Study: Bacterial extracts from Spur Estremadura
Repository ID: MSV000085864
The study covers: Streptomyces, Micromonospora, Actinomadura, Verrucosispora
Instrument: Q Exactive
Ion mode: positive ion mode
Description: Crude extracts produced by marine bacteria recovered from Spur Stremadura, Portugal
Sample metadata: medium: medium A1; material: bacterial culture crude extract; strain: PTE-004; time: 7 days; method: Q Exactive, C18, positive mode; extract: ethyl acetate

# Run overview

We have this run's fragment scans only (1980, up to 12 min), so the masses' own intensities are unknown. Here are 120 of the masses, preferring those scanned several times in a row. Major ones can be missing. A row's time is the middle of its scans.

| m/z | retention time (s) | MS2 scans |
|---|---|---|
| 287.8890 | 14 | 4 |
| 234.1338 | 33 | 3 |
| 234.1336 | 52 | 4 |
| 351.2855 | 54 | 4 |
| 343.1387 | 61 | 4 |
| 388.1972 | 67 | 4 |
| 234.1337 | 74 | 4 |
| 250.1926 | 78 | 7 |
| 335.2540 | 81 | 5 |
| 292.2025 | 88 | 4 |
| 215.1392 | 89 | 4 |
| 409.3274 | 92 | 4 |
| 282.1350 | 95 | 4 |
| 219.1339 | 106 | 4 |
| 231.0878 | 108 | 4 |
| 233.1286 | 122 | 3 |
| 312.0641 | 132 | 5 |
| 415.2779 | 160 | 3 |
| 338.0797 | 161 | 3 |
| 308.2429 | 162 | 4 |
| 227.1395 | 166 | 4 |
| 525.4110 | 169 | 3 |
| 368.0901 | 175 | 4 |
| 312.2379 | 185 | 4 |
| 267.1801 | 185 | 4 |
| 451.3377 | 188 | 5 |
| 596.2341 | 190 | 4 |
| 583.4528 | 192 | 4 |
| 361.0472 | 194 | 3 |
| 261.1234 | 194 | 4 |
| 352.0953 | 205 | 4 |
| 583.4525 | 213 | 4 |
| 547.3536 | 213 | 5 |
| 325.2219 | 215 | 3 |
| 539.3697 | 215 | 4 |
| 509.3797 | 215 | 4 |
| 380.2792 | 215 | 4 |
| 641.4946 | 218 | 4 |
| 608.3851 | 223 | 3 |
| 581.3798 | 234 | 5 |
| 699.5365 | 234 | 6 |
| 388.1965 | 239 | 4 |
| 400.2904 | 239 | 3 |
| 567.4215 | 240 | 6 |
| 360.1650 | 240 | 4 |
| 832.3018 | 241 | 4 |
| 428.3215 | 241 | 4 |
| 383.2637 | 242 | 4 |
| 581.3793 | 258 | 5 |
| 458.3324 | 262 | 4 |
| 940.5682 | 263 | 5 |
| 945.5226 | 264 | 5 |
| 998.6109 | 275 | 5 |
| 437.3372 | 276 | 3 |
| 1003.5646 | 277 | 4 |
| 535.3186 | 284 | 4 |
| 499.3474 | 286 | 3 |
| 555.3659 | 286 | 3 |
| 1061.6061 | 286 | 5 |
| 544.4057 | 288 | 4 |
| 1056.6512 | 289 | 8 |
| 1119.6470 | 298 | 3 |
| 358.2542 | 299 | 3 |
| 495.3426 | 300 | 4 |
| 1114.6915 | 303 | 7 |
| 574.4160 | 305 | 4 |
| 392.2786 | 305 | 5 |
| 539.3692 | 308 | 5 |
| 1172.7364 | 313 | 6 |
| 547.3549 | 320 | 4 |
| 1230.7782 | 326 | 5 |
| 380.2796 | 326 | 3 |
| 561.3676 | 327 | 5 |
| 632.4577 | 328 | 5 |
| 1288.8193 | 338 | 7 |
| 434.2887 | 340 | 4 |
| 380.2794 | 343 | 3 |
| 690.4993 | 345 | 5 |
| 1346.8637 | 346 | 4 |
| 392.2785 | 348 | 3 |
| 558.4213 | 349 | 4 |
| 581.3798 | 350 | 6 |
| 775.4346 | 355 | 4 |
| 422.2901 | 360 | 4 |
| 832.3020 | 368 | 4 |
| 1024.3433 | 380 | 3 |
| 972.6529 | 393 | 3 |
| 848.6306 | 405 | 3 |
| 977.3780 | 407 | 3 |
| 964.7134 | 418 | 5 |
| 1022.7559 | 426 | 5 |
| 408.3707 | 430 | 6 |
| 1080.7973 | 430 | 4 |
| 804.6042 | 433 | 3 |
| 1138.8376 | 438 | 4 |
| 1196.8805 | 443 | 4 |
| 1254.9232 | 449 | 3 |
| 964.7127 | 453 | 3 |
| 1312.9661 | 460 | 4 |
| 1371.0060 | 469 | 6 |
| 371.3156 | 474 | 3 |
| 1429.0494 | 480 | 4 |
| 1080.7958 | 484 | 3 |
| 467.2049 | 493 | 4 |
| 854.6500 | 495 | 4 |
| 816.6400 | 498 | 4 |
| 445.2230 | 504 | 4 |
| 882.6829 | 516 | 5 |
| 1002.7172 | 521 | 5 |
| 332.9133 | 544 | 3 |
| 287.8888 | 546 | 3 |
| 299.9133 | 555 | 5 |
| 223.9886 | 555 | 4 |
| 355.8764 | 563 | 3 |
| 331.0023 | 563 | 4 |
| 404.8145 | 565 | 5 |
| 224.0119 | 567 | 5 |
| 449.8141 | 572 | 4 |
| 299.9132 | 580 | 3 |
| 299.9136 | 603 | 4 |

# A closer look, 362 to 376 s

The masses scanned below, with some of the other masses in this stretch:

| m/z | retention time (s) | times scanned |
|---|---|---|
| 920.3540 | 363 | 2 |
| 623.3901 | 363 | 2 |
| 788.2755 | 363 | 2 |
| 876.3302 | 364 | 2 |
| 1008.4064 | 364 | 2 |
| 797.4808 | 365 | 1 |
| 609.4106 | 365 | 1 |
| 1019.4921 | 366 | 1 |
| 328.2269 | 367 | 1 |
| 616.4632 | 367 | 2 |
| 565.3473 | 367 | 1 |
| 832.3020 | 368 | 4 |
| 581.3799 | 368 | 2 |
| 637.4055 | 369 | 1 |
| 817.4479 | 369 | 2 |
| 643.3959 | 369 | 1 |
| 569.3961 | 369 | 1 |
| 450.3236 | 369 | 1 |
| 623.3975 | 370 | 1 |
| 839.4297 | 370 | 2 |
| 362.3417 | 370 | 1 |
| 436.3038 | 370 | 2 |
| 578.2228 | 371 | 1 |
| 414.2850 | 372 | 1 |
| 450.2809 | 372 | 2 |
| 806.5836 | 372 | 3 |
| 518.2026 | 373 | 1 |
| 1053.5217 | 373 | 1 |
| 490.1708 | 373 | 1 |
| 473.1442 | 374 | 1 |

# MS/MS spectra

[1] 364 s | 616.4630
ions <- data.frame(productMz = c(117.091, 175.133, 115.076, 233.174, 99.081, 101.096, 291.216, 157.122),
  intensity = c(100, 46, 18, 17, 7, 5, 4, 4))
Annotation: [M+NH4]+ of C30H62O11: PPG (10), CC(O)COC(C)COC(C)COC(C)COC(C)COC(C)COC(C)COC(C)COC(C)COC(C)CO, or an isomer much like it.
Assigned peaks: 291.216 = C15H31O5+; 233.174 = C12H25O4+; 175.133 = C9H19O3+; 157.122 = C9H17O2+; 117.091 = C6H13O2+; 115.076 = C6H11O2+; 101.096 = C6H13O+; 99.081 = C6H11O+
Candidates for C30H62O11 [M+NH4]+, with the chance of each: PPG (10), CC(O)COC(C)COC(C)COC(C)COC(C)COC(C)COC(C)COC(C)COC(C)COC(C)CO, p=48%; CC(O)COC(C)COC(C)COC(C)COC(C)COCC(C)OCC(C)OCC(C)OCC(C)OCC(C)O, p=10%; other, p=42%

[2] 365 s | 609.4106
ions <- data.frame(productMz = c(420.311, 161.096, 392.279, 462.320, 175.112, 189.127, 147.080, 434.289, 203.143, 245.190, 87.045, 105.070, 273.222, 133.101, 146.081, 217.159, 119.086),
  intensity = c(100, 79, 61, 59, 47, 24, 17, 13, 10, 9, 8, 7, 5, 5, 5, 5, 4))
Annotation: By mass alone: 105.070 C8H9+, 87.045 C4H7O2+. Tentative formulas, best first: C33H57N2O8+, score 0.14.

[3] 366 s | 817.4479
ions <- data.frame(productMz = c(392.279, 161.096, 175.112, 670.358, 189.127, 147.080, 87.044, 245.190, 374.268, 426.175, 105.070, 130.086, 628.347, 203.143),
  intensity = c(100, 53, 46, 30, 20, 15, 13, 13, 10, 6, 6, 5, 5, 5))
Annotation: By mass alone: 105.070 C8H9+, 87.044 C4H7O2+.

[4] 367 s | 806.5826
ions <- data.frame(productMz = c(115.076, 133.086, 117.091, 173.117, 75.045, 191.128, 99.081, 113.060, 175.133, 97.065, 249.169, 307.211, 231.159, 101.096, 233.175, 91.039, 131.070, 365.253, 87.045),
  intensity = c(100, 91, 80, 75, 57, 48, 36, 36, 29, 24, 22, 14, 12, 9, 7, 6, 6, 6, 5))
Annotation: Likely formula C39H80O15 ([M+NH4]+, ion C39H84NO15+).
Assigned peaks: 365.253 = C18H37O7+; 307.211 = C15H31O6+; 249.169 = C12H25O5+; 233.175 = C12H25O4+; 231.159 = C12H23O4+; 191.128 = C9H19O4+; 175.133 = C9H19O3+; 173.117 = C9H17O3+; 133.086 = C6H13O3+; 131.070 = C6H11O3+; 117.091 = C6H13O2+; 115.076 = C6H11O2+; 113.060 = C6H9O2+; 101.096 = C6H13O+; 99.081 = C6H11O+; 97.065 = C6H9O+; 91.039 = C3H7O3+; 87.045 = C4H7O2+; 75.045 = C3H7O2+

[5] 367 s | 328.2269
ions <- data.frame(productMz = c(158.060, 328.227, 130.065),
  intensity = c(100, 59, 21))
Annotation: Likely formula C21H29NO2 ([M+H]+, ion C21H30NO2+).
Assigned peaks: 328.227 = C21H30NO2+ precursor; 158.060 = C10H8NO+ (loss of C11H22O); 130.065 = C9H8N+ (loss of C12H22O2)

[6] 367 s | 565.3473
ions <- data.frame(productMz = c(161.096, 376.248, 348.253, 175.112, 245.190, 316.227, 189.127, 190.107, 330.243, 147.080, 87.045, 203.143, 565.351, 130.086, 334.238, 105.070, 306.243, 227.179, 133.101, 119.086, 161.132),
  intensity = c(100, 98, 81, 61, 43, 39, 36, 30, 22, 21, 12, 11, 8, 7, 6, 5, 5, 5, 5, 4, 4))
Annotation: By mass alone: 105.070 C8H9+, 87.045 C4H7O2+. Tentative formulas, best first: C30H49N2O8+, score 0.10.

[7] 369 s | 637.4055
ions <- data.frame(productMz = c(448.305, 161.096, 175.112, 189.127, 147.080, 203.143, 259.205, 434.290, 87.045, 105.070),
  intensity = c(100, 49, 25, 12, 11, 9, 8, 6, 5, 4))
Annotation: By mass alone: 87.045 C4H7O2+. Tentative formulas, best first: C32H62O10P+, score 0.13; C34H57N2O9+, score 0.08.

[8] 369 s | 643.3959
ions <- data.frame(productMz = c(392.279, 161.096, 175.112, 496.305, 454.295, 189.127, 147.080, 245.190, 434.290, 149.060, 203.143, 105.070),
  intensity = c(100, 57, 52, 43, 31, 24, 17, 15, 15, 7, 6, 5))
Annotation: Elutes with scan 1, and together they fit one molecule, C30H62O11, as [M+NH4]+ there and [M+2Na-H]+ here. From this scan alone: Ion formula probably C36H55N2O8+.
Assigned peaks: 496.305 = C30H42NO5+ (loss of C6H13NO3); 454.295 = C28H40NO4+ (loss of C8H15NO4); 434.290 = C25H40NO5+; 392.279 = C23H38NO4+; 245.190 = C17H25O+; 203.143 = C14H19O+; 189.127 = C13H17O+; 175.112 = C12H15O+; 161.096 = C11H13O+; 149.060 = C9H9O2+; 147.080 = C10H11O+; 105.070 = C8H9+

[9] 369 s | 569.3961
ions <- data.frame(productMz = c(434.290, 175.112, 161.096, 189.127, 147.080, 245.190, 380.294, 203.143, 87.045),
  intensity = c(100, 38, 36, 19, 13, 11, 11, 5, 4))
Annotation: Tentative formulas, best first: C34H53N2O5+, score 0.16.

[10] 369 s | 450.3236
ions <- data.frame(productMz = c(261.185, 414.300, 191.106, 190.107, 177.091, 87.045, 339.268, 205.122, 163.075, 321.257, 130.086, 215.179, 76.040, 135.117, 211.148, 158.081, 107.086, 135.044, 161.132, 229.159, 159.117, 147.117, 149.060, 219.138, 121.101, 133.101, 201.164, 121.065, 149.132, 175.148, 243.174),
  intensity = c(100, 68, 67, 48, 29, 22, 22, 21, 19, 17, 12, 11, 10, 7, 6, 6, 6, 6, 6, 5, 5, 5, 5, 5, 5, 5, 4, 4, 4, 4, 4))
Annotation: Likely glycodeoxycholic acid, CC(CCC(=O)NCC(=O)O)C1CCC2C3CCC4CC(O)CCC4(C)C3CC(O)C12C or a close isomer (C26H43NO5, [M+H]+). Class: Steroids and steroid derivatives. A better scan would help confirm this.
Assigned peaks: 414.300 = C26H40NO3+ (loss of 2 H2O); 339.268 = C24H35O+; 321.257 = C24H33+; 261.185 = C17H25O2+ (loss of C9H19NO3); 243.174 = C17H23O+; 229.159 = C16H21O+; 219.138 = C14H19O2+; 215.179 = C16H23+; 211.148 = C16H19+; 205.122 = C13H17O2+; 201.164 = C15H21+; 191.106 = C12H15O2+; 190.107 = C8H16NO4+; 177.091 = C11H13O2+; 175.148 = C13H19+; 163.075 = C10H11O2+; 161.132 = C12H17+; 159.117 = C12H15+; 158.081 = C7H12NO3+; 149.132 = C11H17+; 149.060 = C9H9O2+; 147.117 = C11H15+; 135.117 = C10H15+; 135.044 = C8H7O2+; 133.101 = C10H13+; 130.086 = C6H12NO2+; 121.101 = C9H13+; 121.065 = C8H9O+; 107.086 = C8H11+; 87.045 = C4H7O2+; 76.040 = C2H6NO2+
Candidates for C26H43NO5 [M+H]+, with the chance of each: glycodeoxycholic acid, CC(CCC(=O)NCC(=O)O)C1CCC2C3CCC4CC(O)CCC4(C)C3CC(O)C12C, p=43%; Glycoursodeoxycholic acid, CC(CCC(=O)NCC(=O)O)C1CCC2C3C(O)CC4CC(O)CCC4(C)C3CCC12C, p=4%; other, p=53%

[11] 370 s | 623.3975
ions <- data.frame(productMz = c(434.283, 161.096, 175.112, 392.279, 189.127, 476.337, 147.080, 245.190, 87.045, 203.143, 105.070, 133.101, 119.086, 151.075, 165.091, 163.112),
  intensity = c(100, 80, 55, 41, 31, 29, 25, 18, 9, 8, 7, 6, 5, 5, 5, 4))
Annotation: Ion formula probably C32H55N4O8+. A better scan would help confirm this.
Assigned peaks: 434.283 = C29H38O3+•; 392.279 = C23H38NO4+; 245.190 = C17H25O+; 203.143 = C14H19O+; 189.127 = C13H17O+; 175.112 = C12H15O+; 165.091 = C10H13O2+; 163.112 = C11H15O+; 161.096 = C11H13O+; 151.075 = C9H11O2+; 147.080 = C10H11O+; 133.101 = C10H13+; 119.086 = C9H11+; 105.070 = C8H9+; 87.045 = C4H7O2+

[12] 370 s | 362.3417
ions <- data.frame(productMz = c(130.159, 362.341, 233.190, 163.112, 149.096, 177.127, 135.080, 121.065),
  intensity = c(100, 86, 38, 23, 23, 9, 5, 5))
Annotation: Likely formula C24H43NO ([M+H]+, ion C24H44NO+).
Assigned peaks: 362.341 = C24H44NO+ precursor; 233.190 = C16H25O+ (loss of C8H19N); 177.127 = C12H17O+ (loss of C12H27N); 163.112 = C11H15O+ (loss of C13H29N); 149.096 = C10H13O+; 135.080 = C9H11O+; 130.159 = C8H20N+; 121.065 = C8H9O+

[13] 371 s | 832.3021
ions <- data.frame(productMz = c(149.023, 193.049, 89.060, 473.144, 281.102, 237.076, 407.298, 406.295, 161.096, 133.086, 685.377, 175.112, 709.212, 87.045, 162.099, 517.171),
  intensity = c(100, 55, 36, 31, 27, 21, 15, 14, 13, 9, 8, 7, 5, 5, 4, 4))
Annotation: Likely formula C40H46O18 ([M+NH4]+, ion C40H50NO18+).
Assigned peaks: 517.171 = C26H29O11+; 473.144 = C24H25O10+; 406.295 = C24H40NO4+; 281.102 = C14H17O6+; 237.076 = C12H13O5+; 193.049 = C10H9O4+; 175.112 = C12H15O+; 161.096 = C11H13O+; 149.023 = C8H5O3+; 133.086 = C6H13O3+; 89.060 = C4H9O2+; 87.045 = C4H7O2+
Candidates for C40H46O18 [M+NH4]+, with the chance of each: O=C(OCCOCCO)c1ccc(C(=O)OCCOCCOC(=O)c2ccc(C(=O)OCCOCCOC(=O)c3ccc(C(=O)OCCOCCO)cc3)cc2)cc1, p=10%; O=C(OCCOCCO)c1ccccc1C(=O)OCCOCCOC(=O)c1ccccc1C(=O)OCCOCCOC(=O)c1ccccc1C(=O)OCCOCCO (in silico), p=6%; O=C(OCCOCCOCCO)c1ccccc1C(=O)OCCOC(=O)c1ccccc1C(=O)OCCOC(=O)c1ccccc1C(=O)OCCOCCOCCO (in silico), p=3%; other, p=81%

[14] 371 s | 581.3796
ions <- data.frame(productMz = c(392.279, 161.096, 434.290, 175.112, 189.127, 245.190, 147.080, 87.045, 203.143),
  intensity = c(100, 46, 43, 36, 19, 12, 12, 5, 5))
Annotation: By mass alone: 87.045 C4H7O2+. Tentative formulas, best first: C31H53N2O8+, score 0.19.

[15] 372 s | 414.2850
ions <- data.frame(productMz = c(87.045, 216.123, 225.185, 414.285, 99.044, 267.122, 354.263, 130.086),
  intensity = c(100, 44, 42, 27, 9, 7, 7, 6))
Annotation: Ion formula probably C22H40NO6+.
Assigned peaks: 414.285 = C22H40NO6+ precursor; 354.263 = C20H36NO4+ (loss of C2H4O2); 225.185 = C14H25O2+ (loss of C8H15NO4); 216.123 = C10H18NO4+ (loss of C12H22O2); 130.086 = C6H12NO2+; 99.044 = C5H7O2+; 87.045 = C4H7O2+

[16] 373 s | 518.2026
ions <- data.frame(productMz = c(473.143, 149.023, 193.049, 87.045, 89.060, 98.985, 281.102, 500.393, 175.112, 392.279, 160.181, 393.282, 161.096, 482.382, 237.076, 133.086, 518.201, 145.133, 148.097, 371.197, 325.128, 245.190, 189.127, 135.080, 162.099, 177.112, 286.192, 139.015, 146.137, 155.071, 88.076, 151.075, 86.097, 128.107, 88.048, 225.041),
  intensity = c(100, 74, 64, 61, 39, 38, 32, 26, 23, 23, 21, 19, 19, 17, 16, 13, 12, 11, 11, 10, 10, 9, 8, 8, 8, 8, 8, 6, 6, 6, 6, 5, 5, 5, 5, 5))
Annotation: By mass alone: 160.181 C8H22N3+, 148.097 C6H14NO3+, 89.060 C4H9O2+, 88.076 C4H10NO+, 87.045 C4H7O2+, 86.097 C5H12N+.

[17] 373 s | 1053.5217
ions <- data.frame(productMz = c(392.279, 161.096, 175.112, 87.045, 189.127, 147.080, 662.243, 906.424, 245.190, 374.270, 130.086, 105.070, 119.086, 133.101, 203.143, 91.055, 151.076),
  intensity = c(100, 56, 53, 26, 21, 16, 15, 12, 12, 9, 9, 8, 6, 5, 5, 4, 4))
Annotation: By mass alone: 133.101 C10H13+, 119.086 C9H11+, 105.070 C8H9+, 87.045 C4H7O2+.

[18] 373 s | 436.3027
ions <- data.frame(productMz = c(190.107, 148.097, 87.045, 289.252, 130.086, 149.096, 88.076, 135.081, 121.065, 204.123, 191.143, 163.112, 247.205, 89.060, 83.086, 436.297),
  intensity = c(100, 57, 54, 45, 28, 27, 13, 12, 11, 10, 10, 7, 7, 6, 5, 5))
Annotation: By mass alone: 148.097 C6H14NO3+, 89.060 C4H9O2+, 88.076 C4H10NO+, 87.045 C4H7O2+.

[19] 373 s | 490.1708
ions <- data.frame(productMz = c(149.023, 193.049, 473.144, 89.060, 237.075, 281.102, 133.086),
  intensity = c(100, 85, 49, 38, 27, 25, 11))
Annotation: Likely formula C24H24O10 ([M+NH4]+, ion C24H28NO10+).
Assigned peaks: 473.144 = C24H25O10+ (loss of NH3); 281.102 = C14H17O6+; 237.075 = C12H13O5+; 193.049 = C10H9O4+; 149.023 = C8H5O3+; 133.086 = C6H13O3+; 89.060 = C4H9O2+

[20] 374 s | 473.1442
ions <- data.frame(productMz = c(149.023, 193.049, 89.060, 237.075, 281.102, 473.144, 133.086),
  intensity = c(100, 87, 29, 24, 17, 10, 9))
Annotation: Comes out with scan 19, and together they fit one molecule, C24H24O10, as [M+NH4]+ there and [M+H]+ here. [M+H]+ of C24H24O10; a weak lead is O=C1OCCOCCOC(=O)c2ccccc2C(=O)OCCOCCOC(=O)c2ccccc21 or something close to it.
Assigned peaks: 473.144 = C24H25O10+ precursor; 281.102 = C14H17O6+ (loss of C10H8O4); 237.075 = C12H13O5+; 193.049 = C10H9O4+; 149.023 = C8H5O3+; 133.086 = C6H13O3+; 89.060 = C4H9O2+
Candidates for C24H24O10 [M+H]+, with the chance of each: O=C1OCCOCCOC(=O)c2ccccc2C(=O)OCCOCCOC(=O)c2ccccc21, p=26%; O=C1OCCOCCOC(=O)c2ccc(cc2)C(=O)OCCOCCOC(=O)c2ccc1cc2, p=10%; other, p=64%

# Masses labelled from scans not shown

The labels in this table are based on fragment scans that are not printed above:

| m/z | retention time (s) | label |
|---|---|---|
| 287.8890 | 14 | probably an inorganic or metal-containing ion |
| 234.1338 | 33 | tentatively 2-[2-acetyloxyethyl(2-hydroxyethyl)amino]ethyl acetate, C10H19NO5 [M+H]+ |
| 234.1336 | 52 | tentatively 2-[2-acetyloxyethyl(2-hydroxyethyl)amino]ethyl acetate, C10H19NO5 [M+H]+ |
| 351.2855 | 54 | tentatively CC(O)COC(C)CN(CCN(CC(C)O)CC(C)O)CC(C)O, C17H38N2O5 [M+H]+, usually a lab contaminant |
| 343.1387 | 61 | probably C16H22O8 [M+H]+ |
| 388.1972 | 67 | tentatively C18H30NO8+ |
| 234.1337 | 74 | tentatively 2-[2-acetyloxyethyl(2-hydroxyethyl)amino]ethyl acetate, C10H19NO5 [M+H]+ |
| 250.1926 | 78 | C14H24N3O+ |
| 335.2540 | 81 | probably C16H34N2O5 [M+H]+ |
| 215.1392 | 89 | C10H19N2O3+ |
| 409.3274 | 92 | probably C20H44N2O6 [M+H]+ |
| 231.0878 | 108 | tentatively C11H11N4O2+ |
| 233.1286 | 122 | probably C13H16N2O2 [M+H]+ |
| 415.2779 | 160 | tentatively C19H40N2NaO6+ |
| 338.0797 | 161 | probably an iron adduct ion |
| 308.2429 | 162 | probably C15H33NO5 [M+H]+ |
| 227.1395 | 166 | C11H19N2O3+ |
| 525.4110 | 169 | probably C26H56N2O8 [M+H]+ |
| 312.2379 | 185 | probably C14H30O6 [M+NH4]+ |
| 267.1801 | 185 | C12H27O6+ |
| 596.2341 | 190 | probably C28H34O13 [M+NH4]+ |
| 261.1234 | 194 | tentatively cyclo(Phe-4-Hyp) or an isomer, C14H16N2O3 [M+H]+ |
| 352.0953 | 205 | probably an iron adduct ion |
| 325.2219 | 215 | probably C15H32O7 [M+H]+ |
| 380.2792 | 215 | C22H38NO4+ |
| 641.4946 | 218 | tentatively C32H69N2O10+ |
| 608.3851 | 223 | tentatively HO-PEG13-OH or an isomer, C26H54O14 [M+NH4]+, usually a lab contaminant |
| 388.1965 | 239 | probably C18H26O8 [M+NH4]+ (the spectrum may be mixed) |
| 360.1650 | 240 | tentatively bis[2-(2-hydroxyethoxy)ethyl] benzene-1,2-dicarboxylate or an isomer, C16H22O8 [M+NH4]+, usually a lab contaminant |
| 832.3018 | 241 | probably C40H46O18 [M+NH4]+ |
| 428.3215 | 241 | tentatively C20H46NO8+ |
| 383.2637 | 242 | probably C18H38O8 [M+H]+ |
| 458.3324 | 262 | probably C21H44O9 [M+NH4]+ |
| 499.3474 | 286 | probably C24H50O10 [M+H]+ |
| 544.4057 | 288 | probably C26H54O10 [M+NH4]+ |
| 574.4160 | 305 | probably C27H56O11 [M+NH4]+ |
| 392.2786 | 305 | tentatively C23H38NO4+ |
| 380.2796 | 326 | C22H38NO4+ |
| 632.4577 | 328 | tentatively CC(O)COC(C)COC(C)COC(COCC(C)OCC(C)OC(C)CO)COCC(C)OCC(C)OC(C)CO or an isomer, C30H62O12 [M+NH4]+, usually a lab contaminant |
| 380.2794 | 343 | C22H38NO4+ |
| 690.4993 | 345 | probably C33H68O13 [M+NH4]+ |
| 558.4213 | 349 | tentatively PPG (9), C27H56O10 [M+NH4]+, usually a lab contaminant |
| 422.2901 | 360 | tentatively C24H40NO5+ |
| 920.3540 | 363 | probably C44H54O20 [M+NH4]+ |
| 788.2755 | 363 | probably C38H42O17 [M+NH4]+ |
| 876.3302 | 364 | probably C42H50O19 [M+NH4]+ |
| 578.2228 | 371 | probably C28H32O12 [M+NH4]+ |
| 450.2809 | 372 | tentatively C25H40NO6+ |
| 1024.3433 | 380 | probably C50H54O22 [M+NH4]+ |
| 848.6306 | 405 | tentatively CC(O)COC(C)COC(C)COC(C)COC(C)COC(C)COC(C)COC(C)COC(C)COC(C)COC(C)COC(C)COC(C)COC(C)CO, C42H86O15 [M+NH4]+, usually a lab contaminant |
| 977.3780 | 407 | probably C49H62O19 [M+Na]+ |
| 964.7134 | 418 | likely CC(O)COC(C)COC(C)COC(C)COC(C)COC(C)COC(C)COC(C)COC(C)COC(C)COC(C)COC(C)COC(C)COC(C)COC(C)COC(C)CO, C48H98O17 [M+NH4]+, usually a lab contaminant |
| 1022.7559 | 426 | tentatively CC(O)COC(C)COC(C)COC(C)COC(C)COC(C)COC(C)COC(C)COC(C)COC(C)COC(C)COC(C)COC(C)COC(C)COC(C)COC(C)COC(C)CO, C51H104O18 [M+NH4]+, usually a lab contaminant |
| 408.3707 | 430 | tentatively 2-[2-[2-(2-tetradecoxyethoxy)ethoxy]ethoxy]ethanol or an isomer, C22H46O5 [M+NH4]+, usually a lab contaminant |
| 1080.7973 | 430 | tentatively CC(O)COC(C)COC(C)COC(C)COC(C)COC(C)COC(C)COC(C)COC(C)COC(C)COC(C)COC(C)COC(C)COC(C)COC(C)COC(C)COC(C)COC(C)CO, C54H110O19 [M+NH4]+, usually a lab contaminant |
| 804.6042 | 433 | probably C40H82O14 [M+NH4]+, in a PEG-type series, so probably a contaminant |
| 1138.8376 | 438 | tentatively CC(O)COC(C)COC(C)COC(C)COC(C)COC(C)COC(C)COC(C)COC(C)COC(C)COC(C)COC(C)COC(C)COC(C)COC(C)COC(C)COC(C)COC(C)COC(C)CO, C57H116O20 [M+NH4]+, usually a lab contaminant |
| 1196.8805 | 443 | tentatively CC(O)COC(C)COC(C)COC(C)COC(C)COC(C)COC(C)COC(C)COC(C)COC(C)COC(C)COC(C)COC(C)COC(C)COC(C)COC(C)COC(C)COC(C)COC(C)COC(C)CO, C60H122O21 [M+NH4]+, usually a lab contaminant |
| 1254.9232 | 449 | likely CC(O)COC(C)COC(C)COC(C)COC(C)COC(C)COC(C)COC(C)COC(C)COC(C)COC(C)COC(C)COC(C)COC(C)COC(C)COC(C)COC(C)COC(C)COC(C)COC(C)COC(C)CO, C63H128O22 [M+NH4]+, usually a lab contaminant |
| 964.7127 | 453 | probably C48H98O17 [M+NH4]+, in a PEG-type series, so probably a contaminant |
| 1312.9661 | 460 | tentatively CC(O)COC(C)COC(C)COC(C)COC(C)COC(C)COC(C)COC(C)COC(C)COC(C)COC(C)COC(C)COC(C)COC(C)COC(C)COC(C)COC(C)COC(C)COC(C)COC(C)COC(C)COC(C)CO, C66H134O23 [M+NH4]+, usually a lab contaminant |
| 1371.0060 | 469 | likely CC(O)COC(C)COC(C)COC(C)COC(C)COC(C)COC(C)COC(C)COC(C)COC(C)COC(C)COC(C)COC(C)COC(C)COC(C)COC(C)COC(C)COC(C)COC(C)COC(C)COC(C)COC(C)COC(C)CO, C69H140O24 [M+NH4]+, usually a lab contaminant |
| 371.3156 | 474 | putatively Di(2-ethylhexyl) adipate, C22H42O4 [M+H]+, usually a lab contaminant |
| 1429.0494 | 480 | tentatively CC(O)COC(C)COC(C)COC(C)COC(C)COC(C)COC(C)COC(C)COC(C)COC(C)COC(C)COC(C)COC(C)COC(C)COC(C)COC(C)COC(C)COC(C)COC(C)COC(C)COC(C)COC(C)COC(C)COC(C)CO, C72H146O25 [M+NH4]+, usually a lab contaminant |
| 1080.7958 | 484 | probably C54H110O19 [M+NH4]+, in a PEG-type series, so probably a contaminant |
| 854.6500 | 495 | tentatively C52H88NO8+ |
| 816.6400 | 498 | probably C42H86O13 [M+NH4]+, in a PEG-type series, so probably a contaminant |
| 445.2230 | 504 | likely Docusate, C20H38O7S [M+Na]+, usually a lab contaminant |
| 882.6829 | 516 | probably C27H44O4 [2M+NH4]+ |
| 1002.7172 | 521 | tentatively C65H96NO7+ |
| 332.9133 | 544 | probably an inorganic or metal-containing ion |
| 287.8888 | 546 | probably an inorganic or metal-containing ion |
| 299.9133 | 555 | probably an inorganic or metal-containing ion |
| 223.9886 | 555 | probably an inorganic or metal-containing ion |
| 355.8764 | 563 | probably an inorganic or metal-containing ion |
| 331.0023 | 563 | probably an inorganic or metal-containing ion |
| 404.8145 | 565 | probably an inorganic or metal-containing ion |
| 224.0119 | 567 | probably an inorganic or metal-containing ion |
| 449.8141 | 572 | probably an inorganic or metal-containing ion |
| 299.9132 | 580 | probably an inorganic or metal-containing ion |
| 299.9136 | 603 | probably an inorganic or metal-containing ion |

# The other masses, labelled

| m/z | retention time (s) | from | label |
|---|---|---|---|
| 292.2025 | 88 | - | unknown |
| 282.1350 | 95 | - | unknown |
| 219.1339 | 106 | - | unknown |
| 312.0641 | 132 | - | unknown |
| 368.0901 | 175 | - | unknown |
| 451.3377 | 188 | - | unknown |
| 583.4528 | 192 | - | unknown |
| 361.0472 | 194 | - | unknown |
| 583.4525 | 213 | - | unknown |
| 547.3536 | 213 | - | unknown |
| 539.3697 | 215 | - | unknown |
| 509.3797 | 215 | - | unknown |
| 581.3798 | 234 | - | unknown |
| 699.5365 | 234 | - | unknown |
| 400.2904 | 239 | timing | probably [M+NH4]+ of the molecule that gives 383.2637 (C18H38O8) |
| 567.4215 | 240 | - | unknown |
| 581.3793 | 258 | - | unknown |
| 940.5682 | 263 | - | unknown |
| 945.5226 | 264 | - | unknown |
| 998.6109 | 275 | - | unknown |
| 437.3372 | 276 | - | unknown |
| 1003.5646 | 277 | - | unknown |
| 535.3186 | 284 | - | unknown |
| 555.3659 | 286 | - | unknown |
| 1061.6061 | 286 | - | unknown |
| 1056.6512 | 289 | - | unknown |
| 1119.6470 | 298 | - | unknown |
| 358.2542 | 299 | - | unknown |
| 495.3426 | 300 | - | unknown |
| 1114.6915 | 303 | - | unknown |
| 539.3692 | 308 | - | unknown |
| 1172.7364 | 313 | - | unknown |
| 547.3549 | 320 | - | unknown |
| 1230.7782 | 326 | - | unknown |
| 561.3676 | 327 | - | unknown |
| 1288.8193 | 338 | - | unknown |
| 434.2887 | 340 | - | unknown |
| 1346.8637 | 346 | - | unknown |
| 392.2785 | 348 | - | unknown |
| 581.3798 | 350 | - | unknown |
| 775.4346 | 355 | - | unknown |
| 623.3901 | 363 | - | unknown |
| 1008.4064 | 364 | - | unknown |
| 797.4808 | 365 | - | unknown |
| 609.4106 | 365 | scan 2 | unknown |
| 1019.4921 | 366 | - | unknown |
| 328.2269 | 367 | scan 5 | probably C21H29NO2 [M+H]+ |
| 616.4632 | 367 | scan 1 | PPG (10) or an isomer, C30H62O11 [M+NH4]+, usually a lab contaminant |
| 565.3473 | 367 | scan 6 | unknown |
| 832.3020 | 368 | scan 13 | probably C40H46O18 [M+NH4]+ |
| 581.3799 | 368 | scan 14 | unknown |
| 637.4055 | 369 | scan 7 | unknown |
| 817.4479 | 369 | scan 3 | unknown |
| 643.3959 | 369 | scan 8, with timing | tentatively C36H55N2O8+, though it may just be [M+2Na-H]+ of the molecule that gives 616.4632 (PPG (10) or an isomer), usually a lab contaminant |
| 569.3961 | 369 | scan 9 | unknown |
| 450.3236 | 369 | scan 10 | likely glycodeoxycholic acid or an isomer, C26H43NO5 [M+H]+ |
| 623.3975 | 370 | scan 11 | tentatively C32H55N4O8+ |
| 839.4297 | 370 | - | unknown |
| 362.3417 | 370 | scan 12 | probably C24H43NO [M+H]+ |
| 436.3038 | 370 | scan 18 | unknown |
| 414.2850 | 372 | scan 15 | tentatively C22H40NO6+ |
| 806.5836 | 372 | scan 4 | probably C39H80O15 [M+NH4]+ |
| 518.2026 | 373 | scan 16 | unknown |
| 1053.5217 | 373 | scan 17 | unknown |
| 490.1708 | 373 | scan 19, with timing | probably [M+NH4]+ of the molecule that gives 473.1442 (C24H24O10), usually a lab contaminant |
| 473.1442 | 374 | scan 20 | tentatively O=C1OCCOCCOC(=O)c2ccccc2C(=O)OCCOCCOC(=O)c2ccccc21 or an isomer, C24H24O10 [M+H]+, usually a lab contaminant |
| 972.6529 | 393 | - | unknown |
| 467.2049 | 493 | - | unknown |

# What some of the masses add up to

- At 242 s, 2 masses probably come from one molecule, C18H38O8: 383.2637 [M+H]+ and 400.2904 [M+NH4]+.
- At 374 s, 2 masses probably come from one molecule, tentatively O=C1OCCOCCOC(=O)c2ccccc2C(=O)OCCOCCOC(=O)c2ccccc21 or an isomer (C24H24O10), usually a lab contaminant: 473.1442 [M+H]+ and 490.1708 [M+NH4]+.